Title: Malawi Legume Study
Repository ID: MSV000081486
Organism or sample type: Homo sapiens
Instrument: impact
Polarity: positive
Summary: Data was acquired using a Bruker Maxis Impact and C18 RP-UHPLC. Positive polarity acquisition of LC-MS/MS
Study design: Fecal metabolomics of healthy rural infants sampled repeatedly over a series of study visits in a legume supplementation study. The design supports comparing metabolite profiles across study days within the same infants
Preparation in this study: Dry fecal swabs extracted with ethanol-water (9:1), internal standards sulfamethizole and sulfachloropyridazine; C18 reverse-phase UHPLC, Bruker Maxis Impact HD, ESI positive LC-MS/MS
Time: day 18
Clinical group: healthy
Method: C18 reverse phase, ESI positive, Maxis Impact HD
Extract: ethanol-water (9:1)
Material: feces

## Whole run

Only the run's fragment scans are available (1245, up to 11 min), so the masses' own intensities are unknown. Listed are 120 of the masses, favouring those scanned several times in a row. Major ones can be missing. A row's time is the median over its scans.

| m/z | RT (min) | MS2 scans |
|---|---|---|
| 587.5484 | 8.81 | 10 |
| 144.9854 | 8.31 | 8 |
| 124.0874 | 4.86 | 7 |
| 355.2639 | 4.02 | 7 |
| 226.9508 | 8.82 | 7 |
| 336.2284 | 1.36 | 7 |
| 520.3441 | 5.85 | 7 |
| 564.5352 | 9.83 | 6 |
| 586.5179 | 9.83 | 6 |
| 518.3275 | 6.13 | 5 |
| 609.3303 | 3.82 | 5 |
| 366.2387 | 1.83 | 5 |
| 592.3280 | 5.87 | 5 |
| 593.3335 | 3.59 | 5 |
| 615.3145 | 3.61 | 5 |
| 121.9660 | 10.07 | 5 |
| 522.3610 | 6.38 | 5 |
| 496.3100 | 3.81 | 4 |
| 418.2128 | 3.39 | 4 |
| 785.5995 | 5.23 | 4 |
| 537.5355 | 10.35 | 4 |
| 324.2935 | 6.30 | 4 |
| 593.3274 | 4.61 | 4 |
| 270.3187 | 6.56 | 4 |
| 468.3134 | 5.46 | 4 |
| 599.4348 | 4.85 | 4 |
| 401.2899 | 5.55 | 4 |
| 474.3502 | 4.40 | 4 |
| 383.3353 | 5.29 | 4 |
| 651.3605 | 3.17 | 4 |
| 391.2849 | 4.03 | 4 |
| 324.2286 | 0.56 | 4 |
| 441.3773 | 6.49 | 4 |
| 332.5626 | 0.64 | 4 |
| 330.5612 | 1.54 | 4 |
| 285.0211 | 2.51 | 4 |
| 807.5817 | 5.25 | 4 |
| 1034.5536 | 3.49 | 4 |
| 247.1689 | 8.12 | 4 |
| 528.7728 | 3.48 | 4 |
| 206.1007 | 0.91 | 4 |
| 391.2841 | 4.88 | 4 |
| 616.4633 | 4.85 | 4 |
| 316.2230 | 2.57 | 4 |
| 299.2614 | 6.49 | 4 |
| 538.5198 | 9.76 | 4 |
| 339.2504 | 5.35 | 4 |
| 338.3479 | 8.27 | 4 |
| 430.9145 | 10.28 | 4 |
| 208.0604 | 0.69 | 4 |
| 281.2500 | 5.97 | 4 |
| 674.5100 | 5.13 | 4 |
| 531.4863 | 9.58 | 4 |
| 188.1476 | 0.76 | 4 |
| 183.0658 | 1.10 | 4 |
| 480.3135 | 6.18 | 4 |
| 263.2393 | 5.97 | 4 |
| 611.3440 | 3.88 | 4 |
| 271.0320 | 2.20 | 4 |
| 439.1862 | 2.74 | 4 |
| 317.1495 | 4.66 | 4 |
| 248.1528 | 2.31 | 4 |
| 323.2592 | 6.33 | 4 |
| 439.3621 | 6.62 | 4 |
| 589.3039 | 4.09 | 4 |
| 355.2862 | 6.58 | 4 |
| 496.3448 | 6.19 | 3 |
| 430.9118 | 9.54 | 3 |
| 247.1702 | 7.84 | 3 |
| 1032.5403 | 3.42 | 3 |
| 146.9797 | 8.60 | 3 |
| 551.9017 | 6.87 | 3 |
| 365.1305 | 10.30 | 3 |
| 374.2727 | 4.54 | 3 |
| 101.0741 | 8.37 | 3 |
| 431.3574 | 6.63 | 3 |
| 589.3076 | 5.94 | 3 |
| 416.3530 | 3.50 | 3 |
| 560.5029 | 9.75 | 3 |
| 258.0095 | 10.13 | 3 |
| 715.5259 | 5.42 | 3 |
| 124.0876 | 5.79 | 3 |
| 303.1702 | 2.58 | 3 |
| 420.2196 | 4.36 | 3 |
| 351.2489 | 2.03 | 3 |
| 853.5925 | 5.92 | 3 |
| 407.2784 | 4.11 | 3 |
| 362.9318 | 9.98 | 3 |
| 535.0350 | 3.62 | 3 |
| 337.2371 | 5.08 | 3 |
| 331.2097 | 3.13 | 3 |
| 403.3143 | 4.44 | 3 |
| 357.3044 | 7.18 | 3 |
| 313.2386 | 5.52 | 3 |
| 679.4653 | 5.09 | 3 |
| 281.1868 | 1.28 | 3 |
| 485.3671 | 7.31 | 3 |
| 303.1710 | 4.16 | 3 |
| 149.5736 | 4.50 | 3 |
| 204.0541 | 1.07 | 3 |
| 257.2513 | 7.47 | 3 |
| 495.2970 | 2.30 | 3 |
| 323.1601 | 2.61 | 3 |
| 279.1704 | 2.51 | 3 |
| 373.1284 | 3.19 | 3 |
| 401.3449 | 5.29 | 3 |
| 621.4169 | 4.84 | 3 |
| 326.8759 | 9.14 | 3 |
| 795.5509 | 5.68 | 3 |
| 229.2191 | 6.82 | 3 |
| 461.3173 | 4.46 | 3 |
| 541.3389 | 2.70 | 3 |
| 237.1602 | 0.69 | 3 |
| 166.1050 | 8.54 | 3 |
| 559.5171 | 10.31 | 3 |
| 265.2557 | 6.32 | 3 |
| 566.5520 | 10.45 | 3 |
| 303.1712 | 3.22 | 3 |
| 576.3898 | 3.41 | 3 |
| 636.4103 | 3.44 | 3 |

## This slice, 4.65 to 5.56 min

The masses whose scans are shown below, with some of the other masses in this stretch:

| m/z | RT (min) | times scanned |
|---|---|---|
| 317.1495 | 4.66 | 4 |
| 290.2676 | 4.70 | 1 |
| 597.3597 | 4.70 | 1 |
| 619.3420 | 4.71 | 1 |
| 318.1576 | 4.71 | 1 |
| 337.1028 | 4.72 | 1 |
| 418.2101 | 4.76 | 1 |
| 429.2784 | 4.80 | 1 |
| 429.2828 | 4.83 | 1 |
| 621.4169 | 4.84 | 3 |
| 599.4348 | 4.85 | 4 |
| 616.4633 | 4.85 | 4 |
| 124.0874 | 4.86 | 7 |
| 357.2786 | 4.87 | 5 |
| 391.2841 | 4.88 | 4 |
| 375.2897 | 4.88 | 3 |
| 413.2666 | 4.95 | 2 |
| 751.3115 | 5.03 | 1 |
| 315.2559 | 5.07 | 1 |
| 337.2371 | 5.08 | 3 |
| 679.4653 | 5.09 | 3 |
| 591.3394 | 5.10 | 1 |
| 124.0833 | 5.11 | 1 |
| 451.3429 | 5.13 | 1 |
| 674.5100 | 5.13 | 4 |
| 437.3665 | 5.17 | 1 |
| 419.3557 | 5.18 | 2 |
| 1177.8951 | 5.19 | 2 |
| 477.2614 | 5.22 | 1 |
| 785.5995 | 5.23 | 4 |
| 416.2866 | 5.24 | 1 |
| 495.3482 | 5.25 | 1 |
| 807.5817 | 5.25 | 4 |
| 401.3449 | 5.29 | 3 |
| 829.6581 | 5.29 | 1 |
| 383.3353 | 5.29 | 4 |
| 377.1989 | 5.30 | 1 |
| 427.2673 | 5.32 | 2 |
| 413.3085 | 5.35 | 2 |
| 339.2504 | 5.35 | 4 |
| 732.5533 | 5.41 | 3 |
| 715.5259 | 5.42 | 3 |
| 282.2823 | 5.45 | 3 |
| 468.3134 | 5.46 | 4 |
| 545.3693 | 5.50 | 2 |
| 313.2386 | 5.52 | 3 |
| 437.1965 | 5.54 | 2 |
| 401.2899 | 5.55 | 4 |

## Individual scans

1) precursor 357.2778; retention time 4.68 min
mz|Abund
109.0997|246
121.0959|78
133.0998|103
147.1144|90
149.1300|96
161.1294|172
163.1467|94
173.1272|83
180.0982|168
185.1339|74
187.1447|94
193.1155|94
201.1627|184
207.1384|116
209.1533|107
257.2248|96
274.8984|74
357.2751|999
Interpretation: Low-mass fragments fit 121.0959 C4H13N2O2+.

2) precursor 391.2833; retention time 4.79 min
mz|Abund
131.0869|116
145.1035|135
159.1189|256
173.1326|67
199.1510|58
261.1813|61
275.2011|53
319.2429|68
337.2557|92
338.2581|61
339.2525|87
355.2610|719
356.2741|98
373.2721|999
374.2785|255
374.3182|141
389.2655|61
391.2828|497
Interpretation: C24H39O4+; most likely C24H38O4 as [M+H]+. No structure assigned. (p = 0.73).
Peak formulas, by exact mass:
  131.0869 C10H11+
  173.1326 C13H17+
  275.2011 C18H27O2+
  319.2429 C24H31+
  339.2525 C20H35O4+ loss of C4H4
  355.2610 C24H35O2+ loss of 2 H2O
  373.2721 C24H37O3+ loss of H2O
  391.2828 C24H39O4+ (precursor)

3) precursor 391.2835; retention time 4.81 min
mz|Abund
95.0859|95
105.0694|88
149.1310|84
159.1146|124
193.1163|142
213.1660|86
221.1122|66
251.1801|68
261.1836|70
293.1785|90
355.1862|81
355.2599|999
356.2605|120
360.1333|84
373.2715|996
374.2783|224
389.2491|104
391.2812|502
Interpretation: Ion formula C24H39O4+; adduct and structure open. This scan alone may not settle the call.

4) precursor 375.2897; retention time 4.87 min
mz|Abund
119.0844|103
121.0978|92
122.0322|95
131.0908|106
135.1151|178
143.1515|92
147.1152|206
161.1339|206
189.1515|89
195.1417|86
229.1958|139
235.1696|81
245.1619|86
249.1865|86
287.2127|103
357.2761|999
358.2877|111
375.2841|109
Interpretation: Ion formula C24H39O3+; adduct and structure open. (p = 1.00).
Peak formulas, by exact mass:
  119.0844 C9H11+
  229.1958 C17H25+
  235.1696 C15H23O2+
  249.1865 C16H25O2+
  357.2761 C24H37O2+ loss of H2O

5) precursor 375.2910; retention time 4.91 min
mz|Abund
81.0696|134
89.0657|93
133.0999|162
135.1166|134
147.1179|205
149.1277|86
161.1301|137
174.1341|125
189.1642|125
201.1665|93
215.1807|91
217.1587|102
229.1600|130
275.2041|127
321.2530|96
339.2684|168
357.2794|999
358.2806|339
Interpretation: Ion formula C24H39O3+; adduct and structure open. (p = 0.98).
Peak formulas, by exact mass:
  81.0696 C6H9+
  133.0999 C10H13+
  135.1166 C10H15+
  147.1179 C11H15+
  189.1642 C14H21+
  215.1807 C16H23+
  217.1587 C15H21O+
  229.1600 C16H21O+
  339.2684 C24H35O+ loss of 2 H2O
  357.2794 C24H37O2+ loss of H2O

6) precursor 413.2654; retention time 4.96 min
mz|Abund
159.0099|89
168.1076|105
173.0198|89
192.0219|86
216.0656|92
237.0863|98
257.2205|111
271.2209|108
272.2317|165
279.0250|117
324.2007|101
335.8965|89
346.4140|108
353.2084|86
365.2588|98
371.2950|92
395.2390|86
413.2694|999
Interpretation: Appears at about the same time as scan 2, and the two masses fit one molecule, C24H38O4, as [M+H]+ there and [M+Na]+ here. That would make the ion C24H38NaO4+.

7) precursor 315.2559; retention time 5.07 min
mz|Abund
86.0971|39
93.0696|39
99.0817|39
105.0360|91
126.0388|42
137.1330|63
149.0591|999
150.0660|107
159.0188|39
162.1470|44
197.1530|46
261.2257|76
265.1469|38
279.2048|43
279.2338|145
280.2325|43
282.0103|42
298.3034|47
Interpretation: Best ion formula, uncertain: C18H35O4+. This scan alone may not settle the call.

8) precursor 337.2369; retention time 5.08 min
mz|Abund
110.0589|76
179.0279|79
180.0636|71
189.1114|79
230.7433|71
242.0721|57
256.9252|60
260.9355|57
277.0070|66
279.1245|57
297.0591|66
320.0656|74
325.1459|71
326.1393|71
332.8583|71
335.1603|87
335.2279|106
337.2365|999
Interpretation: Best ion formula, uncertain: C20H33O4+. This scan alone may not settle the call.

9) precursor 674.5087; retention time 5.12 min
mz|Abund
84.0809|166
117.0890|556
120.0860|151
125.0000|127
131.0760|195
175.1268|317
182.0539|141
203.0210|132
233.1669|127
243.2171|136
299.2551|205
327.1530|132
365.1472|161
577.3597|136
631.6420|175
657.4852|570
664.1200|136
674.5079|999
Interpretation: Best ion formula, uncertain: C33H72NO12+. This scan alone may not settle the call. Some main peaks are unassigned, so the spectrum may be mixed.

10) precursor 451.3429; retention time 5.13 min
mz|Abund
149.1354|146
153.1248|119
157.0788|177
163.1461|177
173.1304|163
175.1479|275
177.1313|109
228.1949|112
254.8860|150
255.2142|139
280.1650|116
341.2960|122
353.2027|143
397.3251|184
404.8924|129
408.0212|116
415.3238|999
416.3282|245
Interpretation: Best ion formula, uncertain: C27H47O5+. Some main peaks are unassigned, so the spectrum may be mixed.

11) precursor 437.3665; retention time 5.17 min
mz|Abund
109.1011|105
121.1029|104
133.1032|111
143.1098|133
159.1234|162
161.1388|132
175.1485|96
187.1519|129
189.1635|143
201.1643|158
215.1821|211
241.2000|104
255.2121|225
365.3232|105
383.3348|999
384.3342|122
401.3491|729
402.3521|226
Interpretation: Best ion formula, uncertain: C27H49O4+. This scan alone may not settle the call.

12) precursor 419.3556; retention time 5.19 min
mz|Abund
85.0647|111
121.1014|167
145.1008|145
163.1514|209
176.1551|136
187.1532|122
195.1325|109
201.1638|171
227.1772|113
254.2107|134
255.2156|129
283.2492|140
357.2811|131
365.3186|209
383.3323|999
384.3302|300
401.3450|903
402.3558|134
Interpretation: Best ion formula, uncertain: C27H47O3+.

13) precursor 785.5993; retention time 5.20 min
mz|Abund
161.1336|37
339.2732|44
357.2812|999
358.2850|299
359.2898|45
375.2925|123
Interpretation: Ion formula C48H81O8+; adduct and structure open. (p = 1.00). Likely class: Steroids and steroid derivatives.
Peak formulas, by exact mass:
  357.2812 C24H37O2+
  375.2925 C24H39O3+

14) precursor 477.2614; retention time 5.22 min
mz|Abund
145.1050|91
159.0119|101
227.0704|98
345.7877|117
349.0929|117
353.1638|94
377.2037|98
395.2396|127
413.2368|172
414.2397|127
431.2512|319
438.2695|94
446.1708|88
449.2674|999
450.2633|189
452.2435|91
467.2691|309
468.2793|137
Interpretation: Losses from the precursor: CO to 449.2674.

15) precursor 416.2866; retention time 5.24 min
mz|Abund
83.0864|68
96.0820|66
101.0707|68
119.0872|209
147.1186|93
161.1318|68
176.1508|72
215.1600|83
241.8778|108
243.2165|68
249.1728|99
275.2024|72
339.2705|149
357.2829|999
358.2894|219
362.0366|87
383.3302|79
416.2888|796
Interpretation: Low-mass fragments fit 101.0707 C4H9N2O+, 96.0820 C6H10N+, 83.0864 C6H11+.

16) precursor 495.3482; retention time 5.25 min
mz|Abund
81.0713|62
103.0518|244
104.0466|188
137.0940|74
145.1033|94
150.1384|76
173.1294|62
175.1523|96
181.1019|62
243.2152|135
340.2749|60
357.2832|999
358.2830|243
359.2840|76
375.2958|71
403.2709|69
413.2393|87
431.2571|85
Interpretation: Best ion formula, uncertain: C30H48NaO4+. This scan alone may not settle the call. Some main peaks are unassigned, so the spectrum may be mixed.

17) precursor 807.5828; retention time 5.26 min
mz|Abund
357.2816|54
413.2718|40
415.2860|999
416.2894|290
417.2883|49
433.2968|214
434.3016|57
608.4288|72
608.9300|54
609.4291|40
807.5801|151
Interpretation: Ion formula C48H80NaO8+; adduct and structure open. (p = 1.00).
Peak formulas, by exact mass:
  357.2816 C24H37O2+
  415.2860 C26H39O4+
  433.2968 C26H41O5+
  609.4291 C33H62NaO8+
  807.5801 C48H80NaO8+ (precursor)

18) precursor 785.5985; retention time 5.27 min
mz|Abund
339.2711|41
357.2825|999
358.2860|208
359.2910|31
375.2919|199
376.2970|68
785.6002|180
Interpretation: Ion formula C48H81O8+; adduct and structure open. Some main peaks are unassigned, so the spectrum may be mixed.

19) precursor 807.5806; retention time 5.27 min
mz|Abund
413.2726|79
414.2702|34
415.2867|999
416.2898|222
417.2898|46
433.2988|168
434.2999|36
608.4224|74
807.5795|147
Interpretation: Ion formula C48H80NaO8+; adduct and structure open. (p = 1.00). Likely class: Steroids and steroid derivatives.
Peak formulas, by exact mass:
  415.2867 C26H39O4+
  807.5795 C48H80NaO8+ (precursor)

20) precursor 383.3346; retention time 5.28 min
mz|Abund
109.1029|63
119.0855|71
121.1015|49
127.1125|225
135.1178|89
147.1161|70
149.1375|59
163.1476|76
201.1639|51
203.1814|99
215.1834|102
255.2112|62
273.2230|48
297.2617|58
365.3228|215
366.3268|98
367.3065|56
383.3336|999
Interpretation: Ion formula C27H43O+; adduct and structure open. This scan alone may not settle the call. (p = 0.93).
Candidates, with the chance of each:
  7-dehydrodesmosterol, CC(C)=CCCC(C)C1CCC2C3=CC=C4CC(O)CCC4(C)C3CCC21C as [M+H]+ 17%
  alfacalcidol, C=C1C(=CC=C2CCCC3(C)C2CCC3C(C)CCCC(C)C)CC(O)CC1O as [M+H-H2O]+ 3%
  24-oxocholesterol (LMST01010133), CC(C)C(=O)CCC(C)C1CCC2C3CC=C4CC(O)CCC4(C)C3CCC12C as [M+H-H2O]+ 3%
  other 77%
Peak formulas, by exact mass:
  119.0855 C9H11+
  121.1015 C9H13+
  127.1125 C8H15O+
  135.1178 C10H15+
  147.1161 C11H15+
  163.1476 C12H19+
  201.1639 C15H21+
  255.2112 C19H27+
  273.2230 C19H29O+
  365.3228 C27H41+ loss of H2O
  383.3336 C27H43O+ (precursor)

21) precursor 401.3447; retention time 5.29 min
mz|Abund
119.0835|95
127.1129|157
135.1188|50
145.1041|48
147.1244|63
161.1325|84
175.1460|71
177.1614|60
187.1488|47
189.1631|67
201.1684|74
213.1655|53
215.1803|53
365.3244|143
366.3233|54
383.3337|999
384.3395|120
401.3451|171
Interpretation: Best ion formula, uncertain: C27H45O2+. (p = 0.80).
Peak formulas, by exact mass:
  127.1129 C8H15O+
  161.1325 C12H17+
  187.1488 C14H19+
  189.1631 C14H21+
  213.1655 C16H21+
  215.1803 C16H23+
  383.3337 C27H43O+ loss of H2O
  401.3451 C27H45O2+ (precursor)

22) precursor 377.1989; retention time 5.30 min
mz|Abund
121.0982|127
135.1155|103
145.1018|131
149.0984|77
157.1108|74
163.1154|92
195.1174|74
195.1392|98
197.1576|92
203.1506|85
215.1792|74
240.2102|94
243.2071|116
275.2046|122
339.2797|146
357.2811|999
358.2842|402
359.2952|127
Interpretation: Best ion formula, uncertain: C25H26N2Na+. This ion alone may not settle the call. Some main peaks are unassigned, so the spectrum may be mixed.

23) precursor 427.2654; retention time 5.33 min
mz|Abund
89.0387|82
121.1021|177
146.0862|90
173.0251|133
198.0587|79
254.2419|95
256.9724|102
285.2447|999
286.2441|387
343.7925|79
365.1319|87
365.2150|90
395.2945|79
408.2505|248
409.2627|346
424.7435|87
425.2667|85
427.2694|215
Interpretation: Losses from the precursor: C2H8NO4P to 286.2441. Low-mass fragments fit 121.1021 C9H13+, 89.0387 C7H5+.

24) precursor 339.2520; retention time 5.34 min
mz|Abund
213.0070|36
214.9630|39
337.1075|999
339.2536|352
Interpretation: Best ion formula, uncertain: C18H36NaO4+. This scan alone may not settle the call. Some main peaks are unassigned, so the spectrum may be mixed.

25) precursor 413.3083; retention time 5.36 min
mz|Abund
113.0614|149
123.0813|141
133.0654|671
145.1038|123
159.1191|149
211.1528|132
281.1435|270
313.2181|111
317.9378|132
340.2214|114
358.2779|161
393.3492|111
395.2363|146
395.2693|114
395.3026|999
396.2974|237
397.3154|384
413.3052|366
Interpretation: Ion formula C27H41O3+; adduct and structure open. This scan alone may not settle the call. Some main peaks are unassigned, so the spectrum may be mixed.

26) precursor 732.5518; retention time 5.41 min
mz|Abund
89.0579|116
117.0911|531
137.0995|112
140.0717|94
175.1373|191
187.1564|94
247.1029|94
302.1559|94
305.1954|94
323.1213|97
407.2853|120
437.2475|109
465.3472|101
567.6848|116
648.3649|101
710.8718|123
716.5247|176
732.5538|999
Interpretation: Best ion formula, uncertain: C36H78NO13+. This scan alone may not settle the call.

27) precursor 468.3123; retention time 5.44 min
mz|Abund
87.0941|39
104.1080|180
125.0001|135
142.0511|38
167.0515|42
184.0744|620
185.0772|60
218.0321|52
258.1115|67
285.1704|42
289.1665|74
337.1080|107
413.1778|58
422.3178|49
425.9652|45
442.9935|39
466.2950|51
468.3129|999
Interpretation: Best ion formula, uncertain: C22H47NO7P+. (p = 0.84). Likely class: Glycerophospholipids.
Peak formulas, by exact mass:
  104.1080 C5H14NO+
  125.0001 C2H6O4P+
  142.0511 C6H8NO3+
  258.1115 C8H21NO6P+
  468.3129 C22H47NO7P+ (precursor)

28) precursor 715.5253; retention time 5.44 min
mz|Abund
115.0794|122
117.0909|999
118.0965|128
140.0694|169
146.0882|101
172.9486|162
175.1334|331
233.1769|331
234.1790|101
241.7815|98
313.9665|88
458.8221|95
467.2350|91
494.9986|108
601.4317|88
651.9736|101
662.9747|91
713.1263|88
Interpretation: Tentatively PPG (12), CC(O)COC(C)COC(C)COC(C)COC(C)COC(C)COC(C)COC(C)COC(C)COC(C)COC(C)COC(C)CO or a related isomer (C36H74O13, [M+H]+). (p = 0.58).
Candidates for C36H74O13 [M+H]+, with the chance of each:
  PPG (12), CC(O)COC(C)COC(C)COC(C)COC(C)COC(C)COC(C)COC(C)COC(C)COC(C)COC(C)COC(C)CO 45%
  other 55%
Peak formulas, by exact mass:
  117.0909 C6H13O2+
  175.1334 C9H19O3+
  601.4317 C33H61O9+

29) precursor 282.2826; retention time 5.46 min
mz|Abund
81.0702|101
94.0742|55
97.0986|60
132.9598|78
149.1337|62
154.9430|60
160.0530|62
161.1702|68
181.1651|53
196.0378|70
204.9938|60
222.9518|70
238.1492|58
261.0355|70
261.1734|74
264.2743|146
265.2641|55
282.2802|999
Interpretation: Low-mass fragments fit 81.0702 C6H9+.

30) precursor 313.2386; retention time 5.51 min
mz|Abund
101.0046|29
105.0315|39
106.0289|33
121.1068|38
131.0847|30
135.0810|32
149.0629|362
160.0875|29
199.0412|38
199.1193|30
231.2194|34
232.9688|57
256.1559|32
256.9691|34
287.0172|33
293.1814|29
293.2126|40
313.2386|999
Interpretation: Best ion formula, uncertain: C18H33O4+. This scan alone may not settle the call.

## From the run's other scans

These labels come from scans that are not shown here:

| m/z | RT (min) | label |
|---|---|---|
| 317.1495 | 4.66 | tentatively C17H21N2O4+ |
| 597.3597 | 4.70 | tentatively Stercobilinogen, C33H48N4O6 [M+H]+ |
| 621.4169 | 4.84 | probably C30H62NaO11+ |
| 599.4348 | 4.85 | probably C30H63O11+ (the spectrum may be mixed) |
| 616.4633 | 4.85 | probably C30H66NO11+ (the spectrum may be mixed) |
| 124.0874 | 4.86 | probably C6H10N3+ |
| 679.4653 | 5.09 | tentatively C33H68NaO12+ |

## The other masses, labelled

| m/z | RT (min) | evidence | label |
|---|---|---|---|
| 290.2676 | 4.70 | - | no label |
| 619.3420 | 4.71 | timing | probably [M+Na]+ of the molecule that gives 597.3597 (tentatively Stercobilinogen) |
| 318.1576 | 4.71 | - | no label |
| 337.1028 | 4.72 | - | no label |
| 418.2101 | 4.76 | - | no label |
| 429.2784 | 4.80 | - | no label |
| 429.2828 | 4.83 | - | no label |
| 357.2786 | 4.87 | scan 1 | no label |
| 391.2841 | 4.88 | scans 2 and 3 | probably C24H38O4 [M+H]+ |
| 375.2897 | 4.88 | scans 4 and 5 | C24H39O3+ |
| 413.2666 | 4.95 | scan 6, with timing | probably [M+Na]+ of the molecule that gives 391.2841 (C24H38O4) |
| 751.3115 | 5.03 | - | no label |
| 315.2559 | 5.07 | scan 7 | tentatively C18H35O4+ |
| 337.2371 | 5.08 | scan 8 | tentatively C20H33O4+ |
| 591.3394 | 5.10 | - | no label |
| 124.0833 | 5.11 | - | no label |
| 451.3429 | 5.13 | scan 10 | tentatively C27H47O5+ (the spectrum may be mixed) |
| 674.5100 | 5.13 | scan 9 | tentatively C33H72NO12+ (the spectrum may be mixed) |
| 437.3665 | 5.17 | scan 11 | tentatively C27H49O4+ |
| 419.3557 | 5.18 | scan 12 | tentatively C27H47O3+ |
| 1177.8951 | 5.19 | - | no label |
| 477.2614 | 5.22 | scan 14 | no label |
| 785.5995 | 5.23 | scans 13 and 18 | C48H81O8+ |
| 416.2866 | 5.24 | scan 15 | no label |
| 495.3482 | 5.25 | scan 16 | tentatively C30H48NaO4+ (the spectrum may be mixed) |
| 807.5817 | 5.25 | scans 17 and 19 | C48H80NaO8+ |
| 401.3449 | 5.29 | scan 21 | tentatively C27H45O2+ |
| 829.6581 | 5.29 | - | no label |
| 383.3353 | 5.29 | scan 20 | probably C27H43O+ |
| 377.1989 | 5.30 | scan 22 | tentatively C25H26N2Na+ (the spectrum may be mixed) |
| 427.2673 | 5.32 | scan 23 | no label |
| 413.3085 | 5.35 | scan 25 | probably C27H41O3+ (the spectrum may be mixed) |
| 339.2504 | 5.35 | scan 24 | tentatively C18H36NaO4+ (the spectrum may be mixed) |
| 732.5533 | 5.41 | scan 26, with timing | probably [M+NH4]+ of the molecule that gives 715.5259 (tentatively PPG (12) or an isomer), usually a lab contaminant |
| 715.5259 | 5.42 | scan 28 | tentatively PPG (12) or an isomer, C36H74O13 [M+H]+, usually a lab contaminant |
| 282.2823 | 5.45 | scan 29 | no label |
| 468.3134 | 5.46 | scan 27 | tentatively C22H47NO7P+ |
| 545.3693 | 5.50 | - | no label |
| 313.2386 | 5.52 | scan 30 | tentatively C18H33O4+ |
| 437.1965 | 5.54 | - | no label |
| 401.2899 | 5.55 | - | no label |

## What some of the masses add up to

- At 4.70 min, 2 masses probably come from one molecule, tentatively Stercobilinogen (C33H48N4O6): 597.3597 [M+H]+ and 619.3420 [M+Na]+.
- At 4.88 min, 2 masses probably come from one molecule, C24H38O4: 391.2841 [M+H]+ and 413.2666 [M+Na]+.
- At 5.42 min, 2 masses probably come from one molecule, tentatively PPG (12) or an isomer (C36H74O13), usually a lab contaminant: 715.5259 [M+H]+ and 732.5533 [M+NH4]+.